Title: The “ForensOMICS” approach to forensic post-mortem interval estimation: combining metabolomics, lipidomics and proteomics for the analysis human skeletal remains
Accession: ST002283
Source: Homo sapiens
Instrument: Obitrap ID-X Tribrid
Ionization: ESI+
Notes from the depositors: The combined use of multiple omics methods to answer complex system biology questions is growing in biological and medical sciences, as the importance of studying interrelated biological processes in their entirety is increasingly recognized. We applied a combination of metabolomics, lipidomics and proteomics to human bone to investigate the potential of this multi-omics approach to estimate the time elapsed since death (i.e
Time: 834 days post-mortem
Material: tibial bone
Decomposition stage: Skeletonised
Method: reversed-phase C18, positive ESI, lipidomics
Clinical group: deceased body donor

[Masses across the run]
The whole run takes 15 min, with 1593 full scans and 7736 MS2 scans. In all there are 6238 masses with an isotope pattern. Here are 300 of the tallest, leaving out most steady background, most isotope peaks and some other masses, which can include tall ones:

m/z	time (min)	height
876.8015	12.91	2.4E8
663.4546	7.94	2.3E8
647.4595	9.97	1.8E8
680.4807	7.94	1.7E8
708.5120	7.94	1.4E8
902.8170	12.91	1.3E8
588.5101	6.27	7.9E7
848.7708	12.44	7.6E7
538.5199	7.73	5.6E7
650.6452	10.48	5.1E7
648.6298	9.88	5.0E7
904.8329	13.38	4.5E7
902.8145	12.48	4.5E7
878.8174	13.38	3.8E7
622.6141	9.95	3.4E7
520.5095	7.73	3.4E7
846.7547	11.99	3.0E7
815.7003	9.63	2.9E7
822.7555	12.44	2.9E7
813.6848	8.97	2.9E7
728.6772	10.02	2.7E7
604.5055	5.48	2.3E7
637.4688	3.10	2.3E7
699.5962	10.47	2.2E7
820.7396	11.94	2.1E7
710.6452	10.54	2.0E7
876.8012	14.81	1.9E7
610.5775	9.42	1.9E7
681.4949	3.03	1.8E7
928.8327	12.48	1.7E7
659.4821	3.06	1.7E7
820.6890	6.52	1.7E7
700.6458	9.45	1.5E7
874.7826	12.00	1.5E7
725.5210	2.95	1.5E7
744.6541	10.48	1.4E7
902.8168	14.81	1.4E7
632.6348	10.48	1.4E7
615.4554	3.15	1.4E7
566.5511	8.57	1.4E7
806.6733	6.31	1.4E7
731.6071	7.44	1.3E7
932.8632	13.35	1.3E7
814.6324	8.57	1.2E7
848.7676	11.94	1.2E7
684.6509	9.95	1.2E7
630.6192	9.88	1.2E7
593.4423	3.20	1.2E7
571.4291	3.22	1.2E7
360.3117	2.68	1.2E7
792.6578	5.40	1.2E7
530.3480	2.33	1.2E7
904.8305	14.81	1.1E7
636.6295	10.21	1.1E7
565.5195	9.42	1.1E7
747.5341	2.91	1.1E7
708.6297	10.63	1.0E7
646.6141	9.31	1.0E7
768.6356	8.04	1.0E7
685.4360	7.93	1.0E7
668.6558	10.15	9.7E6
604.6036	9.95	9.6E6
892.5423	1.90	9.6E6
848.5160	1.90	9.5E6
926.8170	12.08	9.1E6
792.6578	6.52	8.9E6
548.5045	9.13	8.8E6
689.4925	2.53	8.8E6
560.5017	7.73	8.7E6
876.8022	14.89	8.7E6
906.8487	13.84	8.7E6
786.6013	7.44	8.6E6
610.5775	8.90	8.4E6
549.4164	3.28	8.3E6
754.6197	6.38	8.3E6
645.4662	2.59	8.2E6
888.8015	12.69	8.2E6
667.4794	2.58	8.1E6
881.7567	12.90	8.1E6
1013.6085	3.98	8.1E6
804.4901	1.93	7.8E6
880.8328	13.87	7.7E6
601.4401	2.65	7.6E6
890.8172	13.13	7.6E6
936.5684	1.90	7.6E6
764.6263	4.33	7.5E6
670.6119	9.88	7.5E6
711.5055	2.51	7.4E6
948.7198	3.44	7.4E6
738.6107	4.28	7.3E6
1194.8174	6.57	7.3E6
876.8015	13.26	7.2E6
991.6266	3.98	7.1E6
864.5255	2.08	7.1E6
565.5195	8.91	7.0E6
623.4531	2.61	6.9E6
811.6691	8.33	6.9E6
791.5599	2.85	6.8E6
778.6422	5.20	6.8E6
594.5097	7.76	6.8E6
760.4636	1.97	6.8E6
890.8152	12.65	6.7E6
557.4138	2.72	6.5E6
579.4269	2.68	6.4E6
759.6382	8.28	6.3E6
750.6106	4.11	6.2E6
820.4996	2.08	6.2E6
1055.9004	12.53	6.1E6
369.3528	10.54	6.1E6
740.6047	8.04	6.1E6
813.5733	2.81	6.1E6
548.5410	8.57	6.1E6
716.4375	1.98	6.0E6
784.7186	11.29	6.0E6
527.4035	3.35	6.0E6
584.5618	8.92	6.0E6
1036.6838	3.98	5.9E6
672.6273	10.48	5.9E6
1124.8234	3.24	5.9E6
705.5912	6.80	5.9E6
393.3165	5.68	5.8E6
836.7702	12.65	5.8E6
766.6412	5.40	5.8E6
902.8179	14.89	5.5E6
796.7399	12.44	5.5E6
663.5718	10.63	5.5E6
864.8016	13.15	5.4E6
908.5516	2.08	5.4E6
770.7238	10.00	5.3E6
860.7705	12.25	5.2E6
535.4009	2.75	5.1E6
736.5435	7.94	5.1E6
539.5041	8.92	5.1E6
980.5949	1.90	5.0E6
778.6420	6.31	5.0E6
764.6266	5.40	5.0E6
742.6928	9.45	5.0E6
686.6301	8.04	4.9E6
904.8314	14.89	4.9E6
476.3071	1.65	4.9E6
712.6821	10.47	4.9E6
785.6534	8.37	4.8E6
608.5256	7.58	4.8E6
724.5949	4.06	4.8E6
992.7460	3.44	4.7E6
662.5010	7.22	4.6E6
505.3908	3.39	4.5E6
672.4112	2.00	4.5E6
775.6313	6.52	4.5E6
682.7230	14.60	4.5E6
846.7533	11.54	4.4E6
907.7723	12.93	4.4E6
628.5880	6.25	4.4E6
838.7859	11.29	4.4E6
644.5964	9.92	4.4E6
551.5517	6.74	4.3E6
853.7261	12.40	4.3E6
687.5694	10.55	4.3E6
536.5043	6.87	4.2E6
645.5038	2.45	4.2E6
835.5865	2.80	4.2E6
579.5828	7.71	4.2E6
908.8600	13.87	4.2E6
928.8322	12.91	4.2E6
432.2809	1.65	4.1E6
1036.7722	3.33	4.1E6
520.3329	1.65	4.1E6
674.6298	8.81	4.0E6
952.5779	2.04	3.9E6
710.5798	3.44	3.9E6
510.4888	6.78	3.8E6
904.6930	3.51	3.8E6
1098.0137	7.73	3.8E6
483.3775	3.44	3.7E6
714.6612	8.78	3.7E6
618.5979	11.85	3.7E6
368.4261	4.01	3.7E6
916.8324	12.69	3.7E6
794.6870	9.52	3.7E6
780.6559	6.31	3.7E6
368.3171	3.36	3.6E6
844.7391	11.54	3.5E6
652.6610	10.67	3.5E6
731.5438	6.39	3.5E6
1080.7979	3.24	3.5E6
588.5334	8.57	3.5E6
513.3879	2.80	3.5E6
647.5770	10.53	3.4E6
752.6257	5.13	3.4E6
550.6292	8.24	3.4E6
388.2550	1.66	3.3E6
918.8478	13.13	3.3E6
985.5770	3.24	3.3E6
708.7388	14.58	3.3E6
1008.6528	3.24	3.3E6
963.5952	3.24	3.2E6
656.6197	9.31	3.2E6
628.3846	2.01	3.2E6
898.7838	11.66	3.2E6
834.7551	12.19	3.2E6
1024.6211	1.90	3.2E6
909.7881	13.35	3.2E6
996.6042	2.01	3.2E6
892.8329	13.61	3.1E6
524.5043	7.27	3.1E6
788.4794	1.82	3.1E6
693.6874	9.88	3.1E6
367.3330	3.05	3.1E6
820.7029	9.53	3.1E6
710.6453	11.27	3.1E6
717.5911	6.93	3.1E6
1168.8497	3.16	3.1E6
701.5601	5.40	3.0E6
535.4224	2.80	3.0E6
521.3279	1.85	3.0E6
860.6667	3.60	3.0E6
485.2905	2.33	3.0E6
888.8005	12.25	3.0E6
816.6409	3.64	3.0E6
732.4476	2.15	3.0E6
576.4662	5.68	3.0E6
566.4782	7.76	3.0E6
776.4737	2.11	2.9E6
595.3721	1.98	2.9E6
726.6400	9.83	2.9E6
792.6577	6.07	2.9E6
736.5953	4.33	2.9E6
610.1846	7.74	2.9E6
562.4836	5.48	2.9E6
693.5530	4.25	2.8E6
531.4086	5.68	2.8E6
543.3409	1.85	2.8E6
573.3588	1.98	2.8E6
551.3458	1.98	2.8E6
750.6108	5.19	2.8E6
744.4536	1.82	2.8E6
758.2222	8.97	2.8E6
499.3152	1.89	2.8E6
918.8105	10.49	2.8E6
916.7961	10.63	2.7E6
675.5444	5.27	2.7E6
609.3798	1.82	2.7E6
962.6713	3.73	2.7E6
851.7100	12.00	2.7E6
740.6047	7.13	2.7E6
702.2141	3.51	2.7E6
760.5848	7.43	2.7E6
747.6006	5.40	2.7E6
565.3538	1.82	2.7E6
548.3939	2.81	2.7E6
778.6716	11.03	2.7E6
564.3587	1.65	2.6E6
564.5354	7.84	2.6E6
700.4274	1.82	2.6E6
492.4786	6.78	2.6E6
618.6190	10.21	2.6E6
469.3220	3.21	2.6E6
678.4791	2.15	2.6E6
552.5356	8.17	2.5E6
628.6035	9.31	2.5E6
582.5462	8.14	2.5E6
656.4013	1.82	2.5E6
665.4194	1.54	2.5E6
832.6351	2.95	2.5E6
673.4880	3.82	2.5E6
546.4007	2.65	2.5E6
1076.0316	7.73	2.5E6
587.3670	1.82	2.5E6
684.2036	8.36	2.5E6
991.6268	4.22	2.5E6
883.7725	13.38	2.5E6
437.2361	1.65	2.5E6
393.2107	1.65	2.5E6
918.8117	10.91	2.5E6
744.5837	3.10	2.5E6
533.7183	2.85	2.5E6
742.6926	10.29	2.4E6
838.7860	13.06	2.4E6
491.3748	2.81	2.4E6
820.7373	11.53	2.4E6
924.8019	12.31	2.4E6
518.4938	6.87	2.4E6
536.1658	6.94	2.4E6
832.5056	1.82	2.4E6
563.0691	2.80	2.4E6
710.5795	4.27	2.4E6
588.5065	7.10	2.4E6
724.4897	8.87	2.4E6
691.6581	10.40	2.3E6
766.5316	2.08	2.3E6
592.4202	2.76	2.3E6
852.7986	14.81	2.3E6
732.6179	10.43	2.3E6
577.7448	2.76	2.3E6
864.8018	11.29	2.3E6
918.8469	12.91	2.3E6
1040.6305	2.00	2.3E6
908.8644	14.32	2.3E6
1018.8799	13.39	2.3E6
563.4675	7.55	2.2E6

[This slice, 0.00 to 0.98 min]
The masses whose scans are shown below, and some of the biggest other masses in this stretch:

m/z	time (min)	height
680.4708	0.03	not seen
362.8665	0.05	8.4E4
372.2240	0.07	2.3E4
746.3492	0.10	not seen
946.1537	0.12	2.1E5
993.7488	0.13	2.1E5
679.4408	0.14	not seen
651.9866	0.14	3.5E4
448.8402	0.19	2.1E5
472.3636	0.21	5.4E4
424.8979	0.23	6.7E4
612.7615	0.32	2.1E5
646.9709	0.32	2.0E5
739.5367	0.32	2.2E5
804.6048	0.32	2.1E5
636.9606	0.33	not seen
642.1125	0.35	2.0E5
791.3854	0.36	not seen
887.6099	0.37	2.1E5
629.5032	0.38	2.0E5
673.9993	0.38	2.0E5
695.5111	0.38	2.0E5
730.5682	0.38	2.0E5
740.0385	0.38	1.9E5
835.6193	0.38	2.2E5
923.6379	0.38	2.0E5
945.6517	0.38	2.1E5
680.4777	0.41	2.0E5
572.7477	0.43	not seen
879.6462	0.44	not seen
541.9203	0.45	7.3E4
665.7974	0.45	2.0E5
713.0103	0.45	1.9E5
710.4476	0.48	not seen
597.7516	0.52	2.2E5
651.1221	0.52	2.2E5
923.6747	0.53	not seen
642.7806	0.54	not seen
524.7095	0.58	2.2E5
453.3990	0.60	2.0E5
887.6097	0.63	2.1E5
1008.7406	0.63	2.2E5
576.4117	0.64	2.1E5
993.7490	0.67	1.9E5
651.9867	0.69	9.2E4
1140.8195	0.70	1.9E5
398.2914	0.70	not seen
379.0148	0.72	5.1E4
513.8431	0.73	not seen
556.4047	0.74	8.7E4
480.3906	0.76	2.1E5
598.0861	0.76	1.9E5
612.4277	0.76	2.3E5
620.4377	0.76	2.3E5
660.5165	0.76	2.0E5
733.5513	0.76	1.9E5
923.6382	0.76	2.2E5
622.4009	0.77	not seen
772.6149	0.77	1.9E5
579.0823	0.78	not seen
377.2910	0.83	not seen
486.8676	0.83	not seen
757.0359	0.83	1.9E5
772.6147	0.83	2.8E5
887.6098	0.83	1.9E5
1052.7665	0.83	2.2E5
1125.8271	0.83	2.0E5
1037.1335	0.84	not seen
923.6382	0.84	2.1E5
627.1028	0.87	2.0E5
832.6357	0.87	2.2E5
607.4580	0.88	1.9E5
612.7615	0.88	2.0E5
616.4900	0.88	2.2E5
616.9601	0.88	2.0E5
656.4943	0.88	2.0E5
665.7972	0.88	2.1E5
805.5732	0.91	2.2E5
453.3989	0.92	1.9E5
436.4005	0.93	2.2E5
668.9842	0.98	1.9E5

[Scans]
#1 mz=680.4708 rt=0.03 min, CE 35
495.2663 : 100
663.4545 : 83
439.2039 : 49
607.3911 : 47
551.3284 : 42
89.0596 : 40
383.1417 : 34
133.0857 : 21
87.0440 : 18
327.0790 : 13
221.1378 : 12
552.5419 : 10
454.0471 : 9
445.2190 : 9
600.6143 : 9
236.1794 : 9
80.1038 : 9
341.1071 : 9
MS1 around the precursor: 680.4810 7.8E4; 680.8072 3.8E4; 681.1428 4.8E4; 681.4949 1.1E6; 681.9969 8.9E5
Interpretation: By mass alone: 89.0596 C4H9O2+, 87.0440 C4H7O2+. Commonly read as 89.0596 (polyethylene glycol unit), though other structures fit.

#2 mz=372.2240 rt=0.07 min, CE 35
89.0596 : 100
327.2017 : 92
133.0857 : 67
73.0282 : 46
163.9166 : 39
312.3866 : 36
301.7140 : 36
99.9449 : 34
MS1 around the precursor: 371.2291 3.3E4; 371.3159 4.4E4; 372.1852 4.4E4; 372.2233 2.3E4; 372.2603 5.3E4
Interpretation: Ion C15H34NO9+, likely [M+NH4]+ of C15H30O9; structure open. Confidence 0.93. Class: Carboxylic acids and derivatives.
Peak assignments: 327.2017 = C14H31O8+ loss of CH3NO; 89.0596 = C4H9O2+; 73.0282 = C3H5O2+
Chance of each structure for C15H30O9 [M+NH4]+: O=COCCOCCOCCOCCOCCOCCOCCO (in silico): 22%; O=C(O)CCOCCOCCOCCOCCOCCOCCO: 5%; none of these: 73%

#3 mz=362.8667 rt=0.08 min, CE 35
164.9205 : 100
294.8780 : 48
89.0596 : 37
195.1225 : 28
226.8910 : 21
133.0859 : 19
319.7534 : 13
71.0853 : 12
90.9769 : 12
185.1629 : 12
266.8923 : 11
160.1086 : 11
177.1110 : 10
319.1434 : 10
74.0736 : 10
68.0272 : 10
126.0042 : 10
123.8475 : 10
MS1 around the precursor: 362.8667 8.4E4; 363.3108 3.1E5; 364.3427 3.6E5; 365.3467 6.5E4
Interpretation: Reads as inorganic or metal-containing ion. Confidence 0.80. The spectrum may be mixed.

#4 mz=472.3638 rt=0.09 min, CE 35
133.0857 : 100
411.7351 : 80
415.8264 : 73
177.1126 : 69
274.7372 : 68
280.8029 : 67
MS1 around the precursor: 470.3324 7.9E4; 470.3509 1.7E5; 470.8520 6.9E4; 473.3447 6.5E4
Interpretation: Tentative composition C26H50NO6+. Much of the strong signal is not assigned to this ion.

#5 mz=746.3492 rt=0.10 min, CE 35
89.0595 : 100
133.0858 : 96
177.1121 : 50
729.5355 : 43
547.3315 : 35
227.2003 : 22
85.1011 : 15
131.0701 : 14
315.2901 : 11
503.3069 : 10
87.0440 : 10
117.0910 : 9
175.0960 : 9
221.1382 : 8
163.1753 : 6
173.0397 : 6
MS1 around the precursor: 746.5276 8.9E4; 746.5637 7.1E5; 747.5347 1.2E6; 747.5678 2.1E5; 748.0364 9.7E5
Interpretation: By mass alone: 131.0701 C6H11O3+, 117.0910 C6H13O2+, 89.0595 C4H9O2+, 87.0440 C4H7O2+, 85.1011 C6H13+. Commonly read as 89.0595 (polyethylene glycol unit), though other structures fit.

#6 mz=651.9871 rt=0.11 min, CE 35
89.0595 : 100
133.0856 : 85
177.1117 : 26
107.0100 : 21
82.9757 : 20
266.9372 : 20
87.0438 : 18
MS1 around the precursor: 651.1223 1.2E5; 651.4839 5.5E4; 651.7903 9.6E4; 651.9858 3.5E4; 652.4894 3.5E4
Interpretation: Ranked ion formulas (unconfirmed): C22H17NNaO17P2+ 0.15. By mass alone: 89.0595 C4H9O2+, 87.0438 C4H7O2+. Commonly read as 89.0595 (polyethylene glycol unit), though other structures fit. The spectrum may be mixed.

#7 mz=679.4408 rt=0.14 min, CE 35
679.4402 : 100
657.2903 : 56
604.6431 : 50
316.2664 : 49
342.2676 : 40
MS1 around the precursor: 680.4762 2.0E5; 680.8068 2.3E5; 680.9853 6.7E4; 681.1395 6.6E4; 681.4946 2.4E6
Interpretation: Tentative composition C36H64NaO10+. This ion alone may not settle the call. Much of the strong signal is not assigned to this ion.

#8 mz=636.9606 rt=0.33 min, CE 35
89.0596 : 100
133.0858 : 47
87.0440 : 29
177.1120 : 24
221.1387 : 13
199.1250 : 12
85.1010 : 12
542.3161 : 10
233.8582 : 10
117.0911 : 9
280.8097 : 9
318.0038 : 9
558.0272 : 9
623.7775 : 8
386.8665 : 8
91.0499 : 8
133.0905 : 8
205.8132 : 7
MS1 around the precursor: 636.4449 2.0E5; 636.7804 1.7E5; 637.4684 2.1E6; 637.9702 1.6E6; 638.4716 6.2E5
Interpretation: By mass alone: 117.0911 C6H13O2+, 89.0596 C4H9O2+, 87.0440 C4H7O2+, 85.1010 C6H13+. Commonly read as 89.0596 (polyethylene glycol unit), though other structures fit.

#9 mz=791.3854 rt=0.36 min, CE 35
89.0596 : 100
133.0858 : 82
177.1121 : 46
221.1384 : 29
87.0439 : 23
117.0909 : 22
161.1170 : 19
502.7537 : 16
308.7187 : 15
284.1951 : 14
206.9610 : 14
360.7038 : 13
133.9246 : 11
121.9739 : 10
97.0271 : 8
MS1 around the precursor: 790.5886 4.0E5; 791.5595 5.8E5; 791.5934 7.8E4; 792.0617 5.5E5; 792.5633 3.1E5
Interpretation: By mass alone: 161.1170 C8H17O3+, 117.0909 C6H13O2+, 89.0596 C4H9O2+, 87.0439 C4H7O2+. Commonly read as 89.0596 (polyethylene glycol unit), though other structures fit.

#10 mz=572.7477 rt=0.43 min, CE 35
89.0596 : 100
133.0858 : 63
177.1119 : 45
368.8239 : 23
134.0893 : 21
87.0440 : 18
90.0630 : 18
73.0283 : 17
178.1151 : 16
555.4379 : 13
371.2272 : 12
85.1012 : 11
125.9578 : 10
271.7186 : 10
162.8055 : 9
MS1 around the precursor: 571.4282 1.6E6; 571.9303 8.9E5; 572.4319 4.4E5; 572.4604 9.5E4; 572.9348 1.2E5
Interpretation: By mass alone: 89.0596 C4H9O2+, 87.0440 C4H7O2+, 85.1012 C6H13+, 73.0283 C3H5O2+. Commonly read as 89.0596 (polyethylene glycol unit), though other structures fit.

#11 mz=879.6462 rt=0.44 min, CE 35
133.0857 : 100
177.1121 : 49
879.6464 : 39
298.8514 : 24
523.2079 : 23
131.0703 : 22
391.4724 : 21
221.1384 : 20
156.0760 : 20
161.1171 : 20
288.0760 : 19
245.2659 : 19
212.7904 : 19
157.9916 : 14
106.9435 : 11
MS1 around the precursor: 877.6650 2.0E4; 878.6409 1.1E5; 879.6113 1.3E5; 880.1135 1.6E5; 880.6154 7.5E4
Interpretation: By mass alone: 161.1171 C8H17O3+, 131.0703 C6H11O3+.

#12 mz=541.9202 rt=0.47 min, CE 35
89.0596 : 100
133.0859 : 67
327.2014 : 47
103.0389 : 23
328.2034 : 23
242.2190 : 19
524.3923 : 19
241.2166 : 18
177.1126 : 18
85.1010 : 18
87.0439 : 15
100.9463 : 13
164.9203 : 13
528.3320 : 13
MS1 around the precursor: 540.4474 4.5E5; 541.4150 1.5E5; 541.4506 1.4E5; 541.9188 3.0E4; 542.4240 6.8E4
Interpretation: By mass alone: 103.0389 C4H7O3+, 89.0596 C4H9O2+, 87.0439 C4H7O2+, 85.1010 C6H13+. Commonly read as 89.0596 (polyethylene glycol unit), though other structures fit. The spectrum may be mixed.

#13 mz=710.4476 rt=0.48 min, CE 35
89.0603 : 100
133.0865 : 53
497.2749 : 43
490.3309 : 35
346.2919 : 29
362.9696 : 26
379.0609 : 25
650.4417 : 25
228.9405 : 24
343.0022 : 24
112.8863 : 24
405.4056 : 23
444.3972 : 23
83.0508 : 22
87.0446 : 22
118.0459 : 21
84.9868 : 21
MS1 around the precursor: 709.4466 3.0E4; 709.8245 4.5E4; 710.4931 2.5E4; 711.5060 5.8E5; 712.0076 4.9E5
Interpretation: By mass alone: 89.0603 C4H9O2+, 87.0446 C4H7O2+. Commonly read as 89.0603 (polyethylene glycol unit), though other structures fit.

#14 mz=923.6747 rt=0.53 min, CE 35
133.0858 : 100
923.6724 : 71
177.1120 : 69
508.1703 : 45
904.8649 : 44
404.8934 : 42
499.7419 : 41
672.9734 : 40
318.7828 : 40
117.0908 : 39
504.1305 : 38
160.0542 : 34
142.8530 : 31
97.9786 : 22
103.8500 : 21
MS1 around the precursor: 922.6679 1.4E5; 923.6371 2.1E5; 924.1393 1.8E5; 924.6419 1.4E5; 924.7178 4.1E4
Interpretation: By mass alone: 117.0908 C6H13O2+.

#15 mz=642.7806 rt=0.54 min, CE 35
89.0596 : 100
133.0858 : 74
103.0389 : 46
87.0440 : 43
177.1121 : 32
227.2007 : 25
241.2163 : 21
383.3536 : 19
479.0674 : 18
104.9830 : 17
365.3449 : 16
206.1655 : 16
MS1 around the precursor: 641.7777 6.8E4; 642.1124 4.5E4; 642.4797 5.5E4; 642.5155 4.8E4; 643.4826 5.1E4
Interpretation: By mass alone: 103.0389 C4H7O3+, 89.0596 C4H9O2+, 87.0440 C4H7O2+. Commonly read as 89.0596 (polyethylene glycol unit), though other structures fit.

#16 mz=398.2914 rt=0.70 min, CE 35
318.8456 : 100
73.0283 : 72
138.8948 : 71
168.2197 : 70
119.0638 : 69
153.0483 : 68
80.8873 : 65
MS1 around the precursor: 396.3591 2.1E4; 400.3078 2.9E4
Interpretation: Tentative composition C22H40NO5+. A better scan would help confirm this. Much of the strong signal is not assigned to this ion.

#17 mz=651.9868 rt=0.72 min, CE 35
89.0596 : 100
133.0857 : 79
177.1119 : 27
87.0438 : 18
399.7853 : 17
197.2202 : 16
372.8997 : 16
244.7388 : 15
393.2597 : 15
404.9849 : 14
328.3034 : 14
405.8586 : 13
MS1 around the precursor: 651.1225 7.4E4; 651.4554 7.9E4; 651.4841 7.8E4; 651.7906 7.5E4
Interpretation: By mass alone: 89.0596 C4H9O2+, 87.0438 C4H7O2+. Commonly read as 89.0596 (polyethylene glycol unit), though other structures fit.

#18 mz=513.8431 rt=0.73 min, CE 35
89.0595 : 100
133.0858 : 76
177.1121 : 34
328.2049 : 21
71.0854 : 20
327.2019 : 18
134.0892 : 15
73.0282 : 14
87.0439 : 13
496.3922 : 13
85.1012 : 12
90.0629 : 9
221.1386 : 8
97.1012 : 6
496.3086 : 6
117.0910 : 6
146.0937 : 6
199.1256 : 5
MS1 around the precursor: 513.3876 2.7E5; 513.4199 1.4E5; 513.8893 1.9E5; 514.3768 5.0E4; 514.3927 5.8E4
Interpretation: Reads as inorganic or metal-containing ion. A better scan would help confirm this. Confidence 0.77.

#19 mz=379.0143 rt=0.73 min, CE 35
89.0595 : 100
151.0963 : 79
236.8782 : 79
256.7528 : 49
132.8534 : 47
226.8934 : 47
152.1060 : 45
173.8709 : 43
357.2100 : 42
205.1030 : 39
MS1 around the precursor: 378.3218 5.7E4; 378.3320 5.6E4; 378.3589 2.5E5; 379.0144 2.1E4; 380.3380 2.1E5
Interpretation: Reads as inorganic or metal-containing ion. A better scan would help confirm this. Confidence 0.78. The spectrum may be mixed.

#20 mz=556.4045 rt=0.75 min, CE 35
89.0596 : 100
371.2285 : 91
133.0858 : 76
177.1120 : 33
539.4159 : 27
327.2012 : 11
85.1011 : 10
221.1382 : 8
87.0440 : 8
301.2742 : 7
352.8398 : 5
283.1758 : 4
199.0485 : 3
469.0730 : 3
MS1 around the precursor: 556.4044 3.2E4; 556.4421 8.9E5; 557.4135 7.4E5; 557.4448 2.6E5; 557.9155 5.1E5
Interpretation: Ranked ion formulas (unconfirmed): C27H58NO10+ 0.15. By mass alone: 89.0596 C4H9O2+, 87.0440 C4H7O2+, 85.1011 C6H13+. Commonly read as 89.0596 (polyethylene glycol unit), though other structures fit. The spectrum may be mixed.

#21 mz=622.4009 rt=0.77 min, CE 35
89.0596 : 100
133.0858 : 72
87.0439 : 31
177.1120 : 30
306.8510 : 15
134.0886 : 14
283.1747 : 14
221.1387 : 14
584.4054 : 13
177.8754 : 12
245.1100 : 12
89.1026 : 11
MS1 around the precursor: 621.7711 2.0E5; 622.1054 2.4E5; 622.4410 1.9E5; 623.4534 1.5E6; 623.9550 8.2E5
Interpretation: Ion C27H60NO14+, likely [M+NH4]+ of C27H56O14; structure open. Confidence 0.85. Class: Organooxygen compounds. A better scan would help confirm this.
Peak assignments: 283.1747 = C12H27O7+; 221.1387 = C10H21O5+; 177.1120 = C8H17O4+; 89.0596 = C4H9O2+; 87.0439 = C4H7O2+

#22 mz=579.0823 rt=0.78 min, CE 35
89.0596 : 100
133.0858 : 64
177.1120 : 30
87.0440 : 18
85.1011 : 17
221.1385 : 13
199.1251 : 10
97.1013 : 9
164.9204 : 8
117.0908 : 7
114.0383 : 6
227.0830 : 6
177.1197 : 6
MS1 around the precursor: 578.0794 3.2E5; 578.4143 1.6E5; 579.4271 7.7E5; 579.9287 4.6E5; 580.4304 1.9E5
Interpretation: By mass alone: 117.0908 C6H13O2+, 97.1013 C7H13+, 89.0596 C4H9O2+, 87.0440 C4H7O2+, 85.1011 C6H13+. Commonly read as 89.0596 (polyethylene glycol unit), though other structures fit.

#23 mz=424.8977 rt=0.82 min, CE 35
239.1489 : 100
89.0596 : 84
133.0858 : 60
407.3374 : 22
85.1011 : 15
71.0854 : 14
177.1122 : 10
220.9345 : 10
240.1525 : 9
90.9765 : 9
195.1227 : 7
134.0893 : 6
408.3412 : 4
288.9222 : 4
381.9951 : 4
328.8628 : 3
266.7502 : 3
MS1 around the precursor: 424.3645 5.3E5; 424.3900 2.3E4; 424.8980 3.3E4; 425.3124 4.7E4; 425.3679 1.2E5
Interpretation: By mass alone: 89.0596 C4H9O2+, 85.1011 C6H13+, 71.0854 C5H11+. Commonly read as 89.0596 (polyethylene glycol unit), though other structures fit. The spectrum may be mixed.

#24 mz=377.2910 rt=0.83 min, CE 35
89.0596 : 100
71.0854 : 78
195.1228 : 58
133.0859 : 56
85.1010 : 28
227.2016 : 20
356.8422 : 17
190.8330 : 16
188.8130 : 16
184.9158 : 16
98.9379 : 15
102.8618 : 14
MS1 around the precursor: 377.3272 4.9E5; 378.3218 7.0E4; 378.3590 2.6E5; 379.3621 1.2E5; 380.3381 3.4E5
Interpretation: Tentative composition C20H41O6+. Confidence 0.61.
Peak assignments: 195.1228 = C8H19O5+; 89.0596 = C4H9O2+; 85.1010 = C6H13+; 71.0854 = C5H11+

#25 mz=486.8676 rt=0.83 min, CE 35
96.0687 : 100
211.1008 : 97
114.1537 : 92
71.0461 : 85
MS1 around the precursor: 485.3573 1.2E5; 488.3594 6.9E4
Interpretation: Reads as inorganic or metal-containing ion. A better scan would help confirm this. Confidence 0.64.

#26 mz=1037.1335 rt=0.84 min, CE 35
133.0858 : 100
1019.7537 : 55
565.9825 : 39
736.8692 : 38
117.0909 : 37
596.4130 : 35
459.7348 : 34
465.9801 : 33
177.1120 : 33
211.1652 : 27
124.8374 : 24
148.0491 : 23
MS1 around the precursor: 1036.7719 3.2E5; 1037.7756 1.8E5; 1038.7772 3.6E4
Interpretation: By mass alone: 117.0909 C6H13O2+.

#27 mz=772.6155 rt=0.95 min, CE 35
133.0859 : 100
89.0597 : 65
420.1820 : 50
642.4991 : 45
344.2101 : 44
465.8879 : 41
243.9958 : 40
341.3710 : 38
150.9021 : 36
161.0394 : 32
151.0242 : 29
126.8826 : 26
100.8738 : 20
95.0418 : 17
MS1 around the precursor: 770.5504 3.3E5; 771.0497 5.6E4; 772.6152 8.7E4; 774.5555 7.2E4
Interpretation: By mass alone: 89.0597 C4H9O2+. Commonly read as 89.0597 (polyethylene glycol unit), though other structures fit.

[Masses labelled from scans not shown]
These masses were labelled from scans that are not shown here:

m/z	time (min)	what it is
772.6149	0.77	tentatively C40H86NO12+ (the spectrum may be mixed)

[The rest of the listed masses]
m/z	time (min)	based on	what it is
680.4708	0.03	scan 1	unassigned
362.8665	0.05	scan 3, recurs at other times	probably an inorganic or metal-containing ion (perhaps background, or a peak's tail)
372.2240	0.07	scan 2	probably C15H30O9 [M+NH4]+
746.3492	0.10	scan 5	unassigned
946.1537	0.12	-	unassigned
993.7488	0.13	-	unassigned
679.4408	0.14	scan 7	tentatively C36H64NaO10+ (the spectrum may be mixed) (not in the survey scan, so doubtful)
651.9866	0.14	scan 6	unassigned
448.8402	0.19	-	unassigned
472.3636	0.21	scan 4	tentatively C26H50NO6+ (the spectrum may be mixed)
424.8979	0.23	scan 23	unassigned
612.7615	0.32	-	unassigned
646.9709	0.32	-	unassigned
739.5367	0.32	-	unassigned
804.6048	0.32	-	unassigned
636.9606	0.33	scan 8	unassigned
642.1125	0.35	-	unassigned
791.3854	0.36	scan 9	unassigned
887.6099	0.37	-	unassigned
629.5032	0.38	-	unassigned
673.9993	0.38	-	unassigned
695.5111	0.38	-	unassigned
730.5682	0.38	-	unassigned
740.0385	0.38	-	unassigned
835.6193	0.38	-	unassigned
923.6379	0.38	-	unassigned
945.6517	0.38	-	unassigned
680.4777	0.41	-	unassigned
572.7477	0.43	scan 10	unassigned
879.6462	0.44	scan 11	unassigned
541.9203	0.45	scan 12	unassigned
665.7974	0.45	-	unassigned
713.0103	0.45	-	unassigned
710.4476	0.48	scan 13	unassigned
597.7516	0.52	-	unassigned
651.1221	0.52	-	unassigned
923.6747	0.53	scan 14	unassigned
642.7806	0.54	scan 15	unassigned
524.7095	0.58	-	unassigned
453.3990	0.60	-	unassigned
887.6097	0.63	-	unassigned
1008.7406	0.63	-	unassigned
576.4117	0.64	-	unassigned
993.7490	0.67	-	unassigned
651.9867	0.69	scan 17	unassigned
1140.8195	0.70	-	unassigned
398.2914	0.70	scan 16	tentatively C22H40NO5+ (the spectrum may be mixed) (not in the survey scan, so doubtful)
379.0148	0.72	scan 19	probably an inorganic or metal-containing ion
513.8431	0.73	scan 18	probably an inorganic or metal-containing ion (not in the survey scan, so doubtful)
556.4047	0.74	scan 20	unassigned
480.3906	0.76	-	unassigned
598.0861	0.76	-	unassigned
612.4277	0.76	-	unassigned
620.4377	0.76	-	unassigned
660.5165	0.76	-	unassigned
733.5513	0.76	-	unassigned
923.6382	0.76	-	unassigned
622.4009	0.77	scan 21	probably C27H56O14 [M+NH4]+ (not in the survey scan, so doubtful)
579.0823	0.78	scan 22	unassigned
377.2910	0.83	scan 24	tentatively C20H41O6+ (not in the survey scan, so doubtful)
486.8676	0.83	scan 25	probably an inorganic or metal-containing ion (not in the survey scan, so doubtful)
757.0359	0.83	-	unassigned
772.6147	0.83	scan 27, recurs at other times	unassigned (perhaps background, or a peak's tail)
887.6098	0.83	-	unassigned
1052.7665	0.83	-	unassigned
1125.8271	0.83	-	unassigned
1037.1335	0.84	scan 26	unassigned
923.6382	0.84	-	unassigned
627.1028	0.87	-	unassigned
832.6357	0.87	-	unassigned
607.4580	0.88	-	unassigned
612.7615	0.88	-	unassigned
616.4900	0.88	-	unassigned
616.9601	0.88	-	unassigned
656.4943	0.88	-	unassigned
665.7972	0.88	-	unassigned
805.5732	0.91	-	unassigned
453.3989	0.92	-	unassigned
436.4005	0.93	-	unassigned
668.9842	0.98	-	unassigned